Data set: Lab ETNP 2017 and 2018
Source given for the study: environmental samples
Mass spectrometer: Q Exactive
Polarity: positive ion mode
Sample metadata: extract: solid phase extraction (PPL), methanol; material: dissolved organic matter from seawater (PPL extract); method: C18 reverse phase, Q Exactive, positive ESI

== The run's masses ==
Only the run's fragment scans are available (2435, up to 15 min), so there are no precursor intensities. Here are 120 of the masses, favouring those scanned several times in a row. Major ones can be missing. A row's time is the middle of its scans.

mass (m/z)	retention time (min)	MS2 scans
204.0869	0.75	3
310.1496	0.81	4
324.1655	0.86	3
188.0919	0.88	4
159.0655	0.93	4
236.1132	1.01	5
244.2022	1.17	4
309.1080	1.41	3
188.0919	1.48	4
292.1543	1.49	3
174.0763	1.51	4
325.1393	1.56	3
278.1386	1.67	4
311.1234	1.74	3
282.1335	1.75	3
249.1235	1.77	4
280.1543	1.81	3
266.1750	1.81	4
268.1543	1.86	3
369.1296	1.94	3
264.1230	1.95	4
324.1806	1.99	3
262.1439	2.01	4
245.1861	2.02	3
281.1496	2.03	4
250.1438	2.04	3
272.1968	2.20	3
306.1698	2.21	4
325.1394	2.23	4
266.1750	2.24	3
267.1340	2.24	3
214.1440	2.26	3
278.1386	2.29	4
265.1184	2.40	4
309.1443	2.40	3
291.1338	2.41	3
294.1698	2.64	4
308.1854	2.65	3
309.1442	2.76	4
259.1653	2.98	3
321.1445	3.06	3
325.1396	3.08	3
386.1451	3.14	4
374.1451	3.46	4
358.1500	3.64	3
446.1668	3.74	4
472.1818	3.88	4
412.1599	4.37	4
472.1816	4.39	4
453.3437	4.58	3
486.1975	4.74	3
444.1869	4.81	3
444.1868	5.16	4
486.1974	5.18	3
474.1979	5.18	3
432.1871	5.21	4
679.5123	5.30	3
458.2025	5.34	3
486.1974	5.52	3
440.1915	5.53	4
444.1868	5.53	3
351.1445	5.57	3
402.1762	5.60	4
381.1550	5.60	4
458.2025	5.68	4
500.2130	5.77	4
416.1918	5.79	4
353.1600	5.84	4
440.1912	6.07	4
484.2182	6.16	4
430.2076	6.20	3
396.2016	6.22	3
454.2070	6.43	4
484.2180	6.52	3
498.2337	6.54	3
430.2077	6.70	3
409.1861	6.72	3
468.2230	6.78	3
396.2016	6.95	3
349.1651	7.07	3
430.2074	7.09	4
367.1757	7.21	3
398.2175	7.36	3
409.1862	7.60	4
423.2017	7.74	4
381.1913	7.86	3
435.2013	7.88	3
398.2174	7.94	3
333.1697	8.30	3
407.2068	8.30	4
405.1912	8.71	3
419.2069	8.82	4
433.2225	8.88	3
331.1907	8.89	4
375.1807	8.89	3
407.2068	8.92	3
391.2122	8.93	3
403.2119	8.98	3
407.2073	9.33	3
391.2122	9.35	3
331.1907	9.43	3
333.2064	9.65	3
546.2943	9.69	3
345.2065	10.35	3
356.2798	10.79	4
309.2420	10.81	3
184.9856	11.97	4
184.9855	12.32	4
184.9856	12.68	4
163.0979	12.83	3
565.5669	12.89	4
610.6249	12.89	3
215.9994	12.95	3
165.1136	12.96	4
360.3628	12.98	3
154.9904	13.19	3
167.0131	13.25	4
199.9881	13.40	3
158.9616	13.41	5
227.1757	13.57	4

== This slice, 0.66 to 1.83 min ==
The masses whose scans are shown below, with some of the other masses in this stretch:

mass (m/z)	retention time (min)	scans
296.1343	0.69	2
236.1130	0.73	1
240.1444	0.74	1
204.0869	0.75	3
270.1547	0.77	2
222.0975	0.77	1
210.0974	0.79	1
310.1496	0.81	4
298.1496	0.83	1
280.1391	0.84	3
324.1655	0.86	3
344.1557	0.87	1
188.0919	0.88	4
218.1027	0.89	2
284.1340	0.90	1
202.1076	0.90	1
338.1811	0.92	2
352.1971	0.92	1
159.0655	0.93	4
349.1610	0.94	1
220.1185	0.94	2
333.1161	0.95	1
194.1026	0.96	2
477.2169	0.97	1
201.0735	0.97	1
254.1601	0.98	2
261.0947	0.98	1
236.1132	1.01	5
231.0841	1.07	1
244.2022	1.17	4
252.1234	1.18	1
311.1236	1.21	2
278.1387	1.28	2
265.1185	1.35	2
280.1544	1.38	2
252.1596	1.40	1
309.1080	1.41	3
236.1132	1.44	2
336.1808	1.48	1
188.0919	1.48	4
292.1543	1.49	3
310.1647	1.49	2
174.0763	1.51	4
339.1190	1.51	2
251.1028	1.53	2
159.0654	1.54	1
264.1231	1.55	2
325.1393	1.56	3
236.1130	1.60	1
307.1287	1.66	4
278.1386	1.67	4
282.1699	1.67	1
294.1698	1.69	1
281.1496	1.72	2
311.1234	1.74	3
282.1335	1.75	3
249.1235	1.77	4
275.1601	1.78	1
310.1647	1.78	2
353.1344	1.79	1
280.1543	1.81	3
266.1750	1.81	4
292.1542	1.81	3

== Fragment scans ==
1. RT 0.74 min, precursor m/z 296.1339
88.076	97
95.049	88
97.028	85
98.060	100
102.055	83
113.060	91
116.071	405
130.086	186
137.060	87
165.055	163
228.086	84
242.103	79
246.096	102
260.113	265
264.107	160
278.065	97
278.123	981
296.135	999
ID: C11H22NO8+; most likely C11H21NO8 as [M+H]+. No structure assigned.
Peaks: 88.076 C4H10NO+; 95.049 C6H7O+; 97.028 C5H5O2+; 98.060 C5H8NO+ (C6H14O7 lost); 102.055 C4H8NO2+ (C7H14O6 lost); 113.060 C6H9O2+ (C5H13NO6 lost); 116.071 C5H10NO2+ (C6H12O6 lost); 130.086 C6H12NO2+ (C5H10O6 lost); 137.060 C8H9O2+; 165.055 C9H9O3+; 228.086 C10H14NO5+; 242.103 C11H16NO5+ (3 H2O lost); 246.096 C10H16NO6+; 260.113 C11H18NO6+ (2 H2O lost); 264.107 C10H18NO7+ (CH4O lost); 278.123 C11H20NO7+ (H2O lost); 296.135 C11H22NO8+ precursor

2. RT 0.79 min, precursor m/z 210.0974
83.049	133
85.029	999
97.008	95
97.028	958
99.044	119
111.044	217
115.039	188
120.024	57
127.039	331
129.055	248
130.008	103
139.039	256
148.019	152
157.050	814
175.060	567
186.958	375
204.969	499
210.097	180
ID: C7H16NO6+; most likely C7H12O6 as [M+NH4]+. No structure assigned.
Peaks: 83.049 C5H7O+; 85.029 C4H5O2+; 97.028 C5H5O2+; 99.044 C5H7O2+; 111.044 C6H7O2+; 115.039 C5H7O3+; 127.039 C6H7O3+; 129.055 C6H9O3+; 139.039 C7H7O3+; 157.050 C7H9O4+ (2 H2O + NH3 lost); 175.060 C7H11O5+ (H2O + NH3 lost); 210.097 C7H16NO6+ precursor

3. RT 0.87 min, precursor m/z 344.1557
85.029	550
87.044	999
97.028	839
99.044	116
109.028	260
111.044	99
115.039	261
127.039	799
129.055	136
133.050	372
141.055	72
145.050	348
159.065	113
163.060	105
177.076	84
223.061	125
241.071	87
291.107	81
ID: C12H26NO10+; most likely C12H22O10 as [M+NH4]+. No structure assigned.
Peaks: 85.029 C4H5O2+; 87.044 C4H7O2+; 97.028 C5H5O2+; 99.044 C5H7O2+; 109.028 C6H5O2+; 111.044 C6H7O2+; 115.039 C5H7O3+; 127.039 C6H7O3+; 129.055 C6H9O3+; 133.050 C5H9O4+; 141.055 C7H9O3+; 145.050 C6H9O4+; 159.065 C7H11O4+; 163.060 C6H11O5+ (C6H15NO5 lost); 177.076 C7H13O5+ (C5H13NO5 lost); 241.071 C11H13O6+; 291.107 C12H19O8+ (2 H2O + NH3 lost)

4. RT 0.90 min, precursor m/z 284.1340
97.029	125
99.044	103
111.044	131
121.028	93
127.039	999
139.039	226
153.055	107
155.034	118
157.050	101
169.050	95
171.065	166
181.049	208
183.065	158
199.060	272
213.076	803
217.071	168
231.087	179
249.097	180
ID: C10H22NO8+; most likely C10H18O8 as [M+NH4]+. No structure assigned.
Peaks: 97.029 C5H5O2+; 99.044 C5H7O2+; 111.044 C6H7O2+; 121.028 C7H5O2+; 127.039 C6H7O3+; 139.039 C7H7O3+; 153.055 C8H9O3+; 155.034 C7H7O4+; 157.050 C7H9O4+; 169.050 C8H9O4+; 171.065 C8H11O4+; 181.049 C9H9O4+; 183.065 C9H11O4+; 199.060 C9H11O5+; 213.076 C10H13O5+; 217.071 C9H13O6+; 231.087 C10H15O6+ (2 H2O + NH3 lost); 249.097 C10H17O7+ (H2O + NH3 lost)

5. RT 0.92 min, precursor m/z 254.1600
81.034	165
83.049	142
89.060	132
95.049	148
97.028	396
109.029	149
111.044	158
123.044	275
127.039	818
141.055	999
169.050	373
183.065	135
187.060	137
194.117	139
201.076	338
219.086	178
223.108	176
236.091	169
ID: Ion formula probably C11H20N5O2+. This spectrum alone may not be enough to confirm it.

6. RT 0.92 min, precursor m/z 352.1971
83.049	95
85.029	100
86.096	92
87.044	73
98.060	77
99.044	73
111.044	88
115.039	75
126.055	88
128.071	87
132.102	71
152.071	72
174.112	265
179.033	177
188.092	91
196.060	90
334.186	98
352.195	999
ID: Ion formula probably C15H30NO8+. This scan alone may not settle the call.
Peaks: 83.049 C5H7O+; 85.029 C4H5O2+; 86.096 C5H12N+; 87.044 C4H7O2+; 98.060 C5H8NO+; 99.044 C5H7O2+; 111.044 C6H7O2+; 115.039 C5H7O3+; 126.055 C6H8NO2+; 128.071 C6H10NO2+; 132.102 C6H14NO2+; 152.071 C8H10NO2+; 174.112 C8H16NO3+ (C7H14O5 lost); 179.033 C9H7O4+; 188.092 C8H14NO4+ (C7H16O4 lost); 334.186 C15H28NO7+ (H2O lost); 352.195 C15H30NO8+ precursor

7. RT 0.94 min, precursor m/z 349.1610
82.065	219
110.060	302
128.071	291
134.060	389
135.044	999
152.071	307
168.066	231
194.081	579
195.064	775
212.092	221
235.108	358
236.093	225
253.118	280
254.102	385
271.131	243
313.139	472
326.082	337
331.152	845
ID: C14H25N2O8+; most likely C14H24N2O8 as [M+H]+. No structure assigned.
Peaks: 82.065 C5H8N+; 110.060 C6H8NO+; 128.071 C6H10NO2+; 134.060 C8H8NO+; 135.044 C8H7O2+; 152.071 C8H10NO2+ (C6H15NO6 lost); 168.066 C8H10NO3+ (C6H15NO5 lost); 212.092 C10H14NO4+ (C4H11NO4 lost); 235.108 C12H15N2O3+; 253.118 C12H17N2O4+; 254.102 C12H16NO5+; 313.139 C14H21N2O6+ (2 H2O lost)

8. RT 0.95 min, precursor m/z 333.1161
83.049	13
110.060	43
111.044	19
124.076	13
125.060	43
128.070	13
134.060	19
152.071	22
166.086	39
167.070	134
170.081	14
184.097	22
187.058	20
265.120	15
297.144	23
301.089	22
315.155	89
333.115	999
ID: Ion formula probably C12H22NaO9+. This scan alone may not settle the call.

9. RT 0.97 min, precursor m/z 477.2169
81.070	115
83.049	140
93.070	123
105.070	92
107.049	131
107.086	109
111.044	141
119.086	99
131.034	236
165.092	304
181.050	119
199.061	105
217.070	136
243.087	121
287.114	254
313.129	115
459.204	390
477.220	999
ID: By mass alone: 165.092 C10H13O2+, 119.086 C9H11+, 111.044 C6H7O2+, 107.086 C8H11+, 107.049 C7H7O+, 105.070 C8H9+, 93.070 C7H9+, 83.049 C5H7O+, 81.070 C6H9+.

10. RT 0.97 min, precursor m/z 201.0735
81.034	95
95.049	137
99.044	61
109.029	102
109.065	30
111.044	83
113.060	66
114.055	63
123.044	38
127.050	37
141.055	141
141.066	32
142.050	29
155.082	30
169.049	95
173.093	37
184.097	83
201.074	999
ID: By mass alone: 155.082 C7H11N2O2+, 142.050 C6H8NO3+, 141.066 C6H9N2O2+, 127.050 C5H7N2O2+.

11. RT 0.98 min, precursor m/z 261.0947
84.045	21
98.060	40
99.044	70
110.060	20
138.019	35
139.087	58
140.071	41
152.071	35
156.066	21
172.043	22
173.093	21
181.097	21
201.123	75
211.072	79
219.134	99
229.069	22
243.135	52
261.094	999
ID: Losses from the precursor: CH4O to 229.069. By mass alone: 156.066 C7H10NO3+, 152.071 C8H10NO2+, 140.071 C7H10NO2+, 139.087 C7H11N2O+, 110.060 C6H8NO+, 99.044 C5H7O2+, 98.060 C5H8NO+, 84.045 C4H6NO+. Often a marker: 84.045 (glutamate or glutamine fragment); isomers are possible.

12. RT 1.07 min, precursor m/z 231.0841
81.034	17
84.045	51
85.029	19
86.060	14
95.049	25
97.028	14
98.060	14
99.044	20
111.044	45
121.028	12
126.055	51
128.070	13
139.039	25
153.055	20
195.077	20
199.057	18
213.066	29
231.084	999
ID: C8H16NaO6+; most likely C8H16O6 as [M+Na]+. No structure assigned. This scan alone may not settle the call.
Peaks: 81.034 C5H5O+; 85.029 C4H5O2+; 95.049 C6H7O+; 97.028 C5H5O2+; 99.044 C5H7O2+; 111.044 C6H7O2+; 121.028 C7H5O2+; 139.039 C7H7O3+; 153.055 C8H9O3+; 199.057 C7H12NaO5+ (CH4O lost); 231.084 C8H16NaO6+ precursor

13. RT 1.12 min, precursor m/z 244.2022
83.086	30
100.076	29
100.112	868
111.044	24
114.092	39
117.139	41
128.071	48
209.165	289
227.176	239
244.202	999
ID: Tentatively N'-(6-aminohexyl)hexanediamide, NCCCCCCNC(=O)CCCCC(N)=O (C12H25N3O2, [M+H]+).
Chance of each structure for C12H25N3O2 [M+H]+: N'-(6-aminohexyl)hexanediamide, NCCCCCCNC(=O)CCCCC(N)=O: 0.52; something else: 0.48
Peaks: 100.112 C6H14N+ (C6H12N2O2 lost); 114.092 C6H12NO+ (C6H14N2O lost); 117.139 C6H17N2+ (C6H9NO2 lost); 128.071 C6H10NO2+ (C6H16N2 lost); 209.165 C12H21N2O+ (H2O + NH3 lost); 227.176 C12H23N2O2+ (NH3 lost); 244.202 C12H26N3O2+ precursor

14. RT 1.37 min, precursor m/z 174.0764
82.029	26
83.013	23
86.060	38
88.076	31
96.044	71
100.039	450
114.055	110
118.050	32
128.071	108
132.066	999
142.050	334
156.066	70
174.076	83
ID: C7H12NO4+; most likely C7H11NO4 as [M+H]+. No structure assigned.
Peaks: 96.044 C5H6NO+ (C2H6O3 lost); 100.039 C4H6NO2+ (C3H6O2 lost); 114.055 C5H8NO2+ (C2H4O2 lost); 128.071 C6H10NO2+ (CH2O2 lost); 132.066 C5H10NO3+ (C2H2O lost); 142.050 C6H8NO3+ (CH4O lost); 156.066 C7H10NO3+ (H2O lost); 174.076 C7H12NO4+ precursor

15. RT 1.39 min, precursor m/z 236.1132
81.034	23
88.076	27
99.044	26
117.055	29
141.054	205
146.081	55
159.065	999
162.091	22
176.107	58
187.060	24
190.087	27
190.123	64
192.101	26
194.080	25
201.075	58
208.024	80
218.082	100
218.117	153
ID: Likely triacetin, CC(=O)OCC(COC(C)=O)OC(C)=O (C9H14O6, [M+NH4]+).
Chance of each structure for C9H14O6 [M+NH4]+: triacetin, CC(=O)OCC(COC(C)=O)OC(C)=O: 0.78; 1,1-diacetyloxypropan-2-yl acetate, CC(=O)OC(C)C(OC(C)=O)OC(C)=O: 0.04; something else: 0.18
Peaks: 141.054 C7H9O3+; 159.065 C7H11O4+ (C2H7NO2 lost); 201.075 C9H13O5+ (H2O + NH3 lost)

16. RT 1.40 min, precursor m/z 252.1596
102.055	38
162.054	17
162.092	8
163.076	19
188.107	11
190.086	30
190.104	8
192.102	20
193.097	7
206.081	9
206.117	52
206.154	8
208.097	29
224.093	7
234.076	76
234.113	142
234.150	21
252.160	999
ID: Ion formula probably C14H22NO3+.

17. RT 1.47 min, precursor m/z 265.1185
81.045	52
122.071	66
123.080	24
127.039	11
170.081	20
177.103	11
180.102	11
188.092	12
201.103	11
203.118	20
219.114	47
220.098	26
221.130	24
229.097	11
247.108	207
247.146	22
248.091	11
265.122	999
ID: Losses from the precursor: H2O to 247.108, CH3NO to 220.098, CH2O2 to 219.114. By mass alone: 170.081 C8H12NO3+, 127.039 C6H7O3+, 122.071 C6H8N3+, 81.045 C4H5N2+.

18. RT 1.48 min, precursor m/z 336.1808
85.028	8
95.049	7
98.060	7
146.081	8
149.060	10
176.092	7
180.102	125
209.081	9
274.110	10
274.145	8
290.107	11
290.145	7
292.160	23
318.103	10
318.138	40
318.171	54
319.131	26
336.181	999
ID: Ion formula probably C18H26NO5+. This scan alone may not settle the call.
Peaks: 85.028 C4H5O2+; 95.049 C6H7O+; 98.060 C5H8NO+; 146.081 C6H12NO3+ (C12H14O2 lost); 149.060 C9H9O2+ (C9H17NO3 lost); 176.092 C7H14NO4+ (C11H12O lost); 180.102 C10H14NO2+ (C8H12O3 lost); 209.081 C11H13O4+ (C7H13NO lost); 318.171 C18H24NO4+ (H2O lost); 336.181 C18H26NO5+ precursor

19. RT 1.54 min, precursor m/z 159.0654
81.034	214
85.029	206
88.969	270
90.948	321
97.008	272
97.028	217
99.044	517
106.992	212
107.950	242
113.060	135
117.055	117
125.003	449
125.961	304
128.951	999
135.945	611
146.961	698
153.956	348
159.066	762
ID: Composition C7H11O4+; not identified further. Possibly formed in the source. Some main peaks are unassigned, so the spectrum may be mixed.

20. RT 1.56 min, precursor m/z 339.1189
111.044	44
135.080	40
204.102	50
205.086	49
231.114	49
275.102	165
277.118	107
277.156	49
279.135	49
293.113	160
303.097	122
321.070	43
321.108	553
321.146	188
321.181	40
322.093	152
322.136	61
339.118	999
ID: C15H19N2O7+; most likely C15H18N2O7 as [M+H]+. No structure assigned.
Peaks: 111.044 C6H7O2+; 135.080 C9H11O+; 204.102 C12H14NO2+ (C3H5NO5 lost); 205.086 C12H13O3+ (C3H6N2O4 lost); 231.114 C13H15N2O2+ (C2H4O5 lost); 275.102 C14H15N2O4+ (CH2O2 + H2O lost); 277.118 C14H17N2O4+ (CH2O3 lost); 293.113 C14H17N2O5+ (CH2O2 lost); 303.097 C15H15N2O5+ (2 H2O lost); 321.108 C15H17N2O6+ (H2O lost); 322.093 C15H16NO7+ (NH3 lost); 339.118 C15H19N2O7+ precursor

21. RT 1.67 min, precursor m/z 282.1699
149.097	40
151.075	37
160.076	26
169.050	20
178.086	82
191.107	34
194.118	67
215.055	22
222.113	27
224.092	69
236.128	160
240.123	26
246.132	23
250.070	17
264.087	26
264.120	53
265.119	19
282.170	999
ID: Composition C15H24NO4+; not identified further.
Peaks: 149.097 C10H13O+ (C5H11NO3 lost); 151.075 C9H11O2+ (C6H13NO2 lost); 169.050 C8H9O4+ (C7H15N lost); 178.086 C10H12NO2+ (C5H12O2 lost); 191.107 C12H15O2+ (C3H9NO2 lost); 194.118 C11H16NO2+ (C4H8O2 lost); 222.113 C12H16NO3+ (C3H8O lost); 224.092 C11H14NO4+ (C4H10 lost); 236.128 C13H18NO3+ (C2H6O lost); 240.123 C12H18NO4+ (C3H6 lost); 282.170 C15H24NO4+ precursor

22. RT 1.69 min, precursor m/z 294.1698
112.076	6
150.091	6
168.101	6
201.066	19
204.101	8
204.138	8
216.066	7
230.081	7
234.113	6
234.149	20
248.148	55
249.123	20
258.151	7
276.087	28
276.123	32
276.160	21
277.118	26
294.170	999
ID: Ion formula probably C16H24NO4+. This spectrum alone may not be enough to confirm it.

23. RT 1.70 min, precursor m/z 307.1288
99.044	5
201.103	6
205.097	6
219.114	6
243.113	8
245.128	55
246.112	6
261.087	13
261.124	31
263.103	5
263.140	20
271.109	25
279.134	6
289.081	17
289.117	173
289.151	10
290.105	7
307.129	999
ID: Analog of Malonyltryptophan (O=C(O)CC(=O)NC(Cc1c[nH]c2ccccc12)C(=O)O); mass difference +16.0313, +CH4. (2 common, 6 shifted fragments) Formula C15H18N2O5, [M+H]+. Treat the relationship as a lead only.
Peaks: 201.103 C12H13N2O+ (C3H6O4 lost); 205.097 C11H13N2O2+ (C4H6O3 lost); 243.113 C14H15N2O2+ (CH2O2 + H2O lost); 245.128 C14H17N2O2+ (CH2O3 lost); 261.124 C14H17N2O3+ (CH2O2 lost); 263.140 C14H19N2O3+ (CO2 lost); 271.109 C15H15N2O3+ (2 H2O lost); 289.117 C15H17N2O4+ (H2O lost); 307.129 C15H19N2O5+ precursor

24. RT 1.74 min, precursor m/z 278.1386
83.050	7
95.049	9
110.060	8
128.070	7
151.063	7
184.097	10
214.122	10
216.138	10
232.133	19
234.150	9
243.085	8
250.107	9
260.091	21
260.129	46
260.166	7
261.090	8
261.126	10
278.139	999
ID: Composition C15H20NO4+; not identified further.
Peaks: 83.050 C5H7O+ (C10H13NO3 lost); 95.049 C6H7O+ (C9H13NO3 lost); 110.060 C6H8NO+ (C9H12O3 lost); 128.070 C6H10NO2+ (C9H10O2 lost); 151.063 C8H9NO2+•; 184.097 C9H14NO3+ (C6H6O lost); 214.122 C14H16NO+ (CH2O2 + H2O lost); 216.138 C14H18NO+ (CH2O3 lost); 232.133 C14H18NO2+ (CH2O2 lost); 234.150 C14H20NO2+ (CO2 lost); 250.107 C13H16NO4+ (C2H4 lost); 260.129 C15H18NO3+ (H2O lost); 278.139 C15H20NO4+ precursor

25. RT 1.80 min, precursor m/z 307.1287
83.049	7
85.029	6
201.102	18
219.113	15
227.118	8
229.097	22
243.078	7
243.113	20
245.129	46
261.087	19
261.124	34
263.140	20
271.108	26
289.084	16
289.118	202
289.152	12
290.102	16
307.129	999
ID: Composition C15H19N2O5+; not identified further.
Peaks: 201.102 C12H13N2O+ (C3H6O4 lost); 219.113 C12H15N2O2+ (C3H4O3 lost); 227.118 C14H15N2O+ (CH4O4 lost); 229.097 C13H13N2O2+ (C2H6O3 lost); 243.113 C14H15N2O2+ (CH2O2 + H2O lost); 245.129 C14H17N2O2+ (CH2O3 lost); 261.087 C13H13N2O4+ (C2H6O lost); 261.124 C14H17N2O3+ (CH2O2 lost); 263.140 C14H19N2O3+ (CO2 lost); 271.108 C15H15N2O3+ (2 H2O lost); 289.118 C15H17N2O4+ (H2O lost); 290.102 C15H16NO5+ (NH3 lost); 307.129 C15H19N2O5+ precursor

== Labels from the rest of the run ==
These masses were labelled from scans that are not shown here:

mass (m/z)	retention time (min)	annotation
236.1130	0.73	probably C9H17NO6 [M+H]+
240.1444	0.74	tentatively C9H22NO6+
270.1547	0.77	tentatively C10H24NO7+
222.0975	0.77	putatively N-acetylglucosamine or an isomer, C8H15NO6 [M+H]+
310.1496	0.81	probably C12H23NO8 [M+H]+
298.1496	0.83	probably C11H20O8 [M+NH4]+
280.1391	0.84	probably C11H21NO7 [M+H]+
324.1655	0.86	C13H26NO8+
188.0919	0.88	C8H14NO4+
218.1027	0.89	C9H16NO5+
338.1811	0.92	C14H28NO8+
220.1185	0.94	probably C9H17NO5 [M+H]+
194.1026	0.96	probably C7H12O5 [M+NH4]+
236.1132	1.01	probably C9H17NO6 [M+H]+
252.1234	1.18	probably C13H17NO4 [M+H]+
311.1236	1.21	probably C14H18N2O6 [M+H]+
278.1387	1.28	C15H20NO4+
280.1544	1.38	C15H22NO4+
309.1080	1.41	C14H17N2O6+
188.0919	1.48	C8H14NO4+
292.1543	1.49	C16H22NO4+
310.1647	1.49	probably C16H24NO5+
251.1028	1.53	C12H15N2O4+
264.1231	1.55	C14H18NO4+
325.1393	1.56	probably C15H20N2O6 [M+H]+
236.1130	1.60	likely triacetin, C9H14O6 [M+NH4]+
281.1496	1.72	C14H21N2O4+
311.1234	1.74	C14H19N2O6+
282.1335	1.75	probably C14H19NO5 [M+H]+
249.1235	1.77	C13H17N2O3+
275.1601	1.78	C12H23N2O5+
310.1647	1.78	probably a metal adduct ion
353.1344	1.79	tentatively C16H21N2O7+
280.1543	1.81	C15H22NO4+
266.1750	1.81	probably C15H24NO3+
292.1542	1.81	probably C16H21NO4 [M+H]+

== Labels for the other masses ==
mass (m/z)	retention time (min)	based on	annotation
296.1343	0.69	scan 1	probably C11H21NO8 [M+H]+
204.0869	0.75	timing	probably [M+H-H2O]+ of the molecule that gives 222.0975 (putatively N-acetylglucosamine or an isomer)
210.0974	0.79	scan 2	probably C7H12O6 [M+NH4]+
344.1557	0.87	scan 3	probably C12H22O10 [M+NH4]+
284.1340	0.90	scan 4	probably C10H18O8 [M+NH4]+
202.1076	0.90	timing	probably [M+H-H2O]+ of the molecule that gives 220.1185 (C9H17NO5)
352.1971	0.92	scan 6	tentatively C15H30NO8+
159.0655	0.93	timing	probably [M+H-H2O]+ of the molecule that gives 194.1026 (C7H12O5)
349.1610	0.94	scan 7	probably C14H24N2O8 [M+H]+
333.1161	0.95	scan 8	tentatively C12H22NaO9+
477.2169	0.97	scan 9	unassigned
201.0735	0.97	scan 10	unassigned
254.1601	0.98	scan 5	tentatively C11H20N5O2+
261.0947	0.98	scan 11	unassigned
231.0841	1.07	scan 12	probably C8H16O6 [M+Na]+
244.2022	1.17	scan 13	tentatively N'-(6-aminohexyl)hexanediamide, C12H25N3O2 [M+H]+, usually a lab contaminant
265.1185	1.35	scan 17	unassigned
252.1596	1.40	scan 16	tentatively C14H22NO3+
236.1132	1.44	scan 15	likely triacetin, C9H14O6 [M+NH4]+
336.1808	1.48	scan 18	tentatively C18H26NO5+
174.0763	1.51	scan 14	probably C7H11NO4 [M+H]+
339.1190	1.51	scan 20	probably C15H18N2O7 [M+H]+
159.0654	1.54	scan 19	probably C7H11O4+ (the spectrum may be mixed)
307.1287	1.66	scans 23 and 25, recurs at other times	probably C15H18N2O5 [M+H]+ (perhaps background, or a peak's tail)
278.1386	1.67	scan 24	C15H20NO4+
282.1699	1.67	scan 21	C15H24NO4+
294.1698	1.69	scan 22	tentatively C16H24NO4+

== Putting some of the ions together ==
- At 0.77 min, 2 masses probably come from one molecule, putatively N-acetylglucosamine or an isomer (C8H15NO6): 222.0975 [M+H]+ and 204.0869 [M+H-H2O]+.
- At 0.94 min, 2 masses probably come from one molecule, C9H17NO5: 220.1185 [M+H]+ and 202.1076 [M+H-H2O]+.
- At 0.96 min, 2 masses probably come from one molecule, C7H12O5: 194.1026 [M+NH4]+ and 159.0655 [M+H-H2O]+.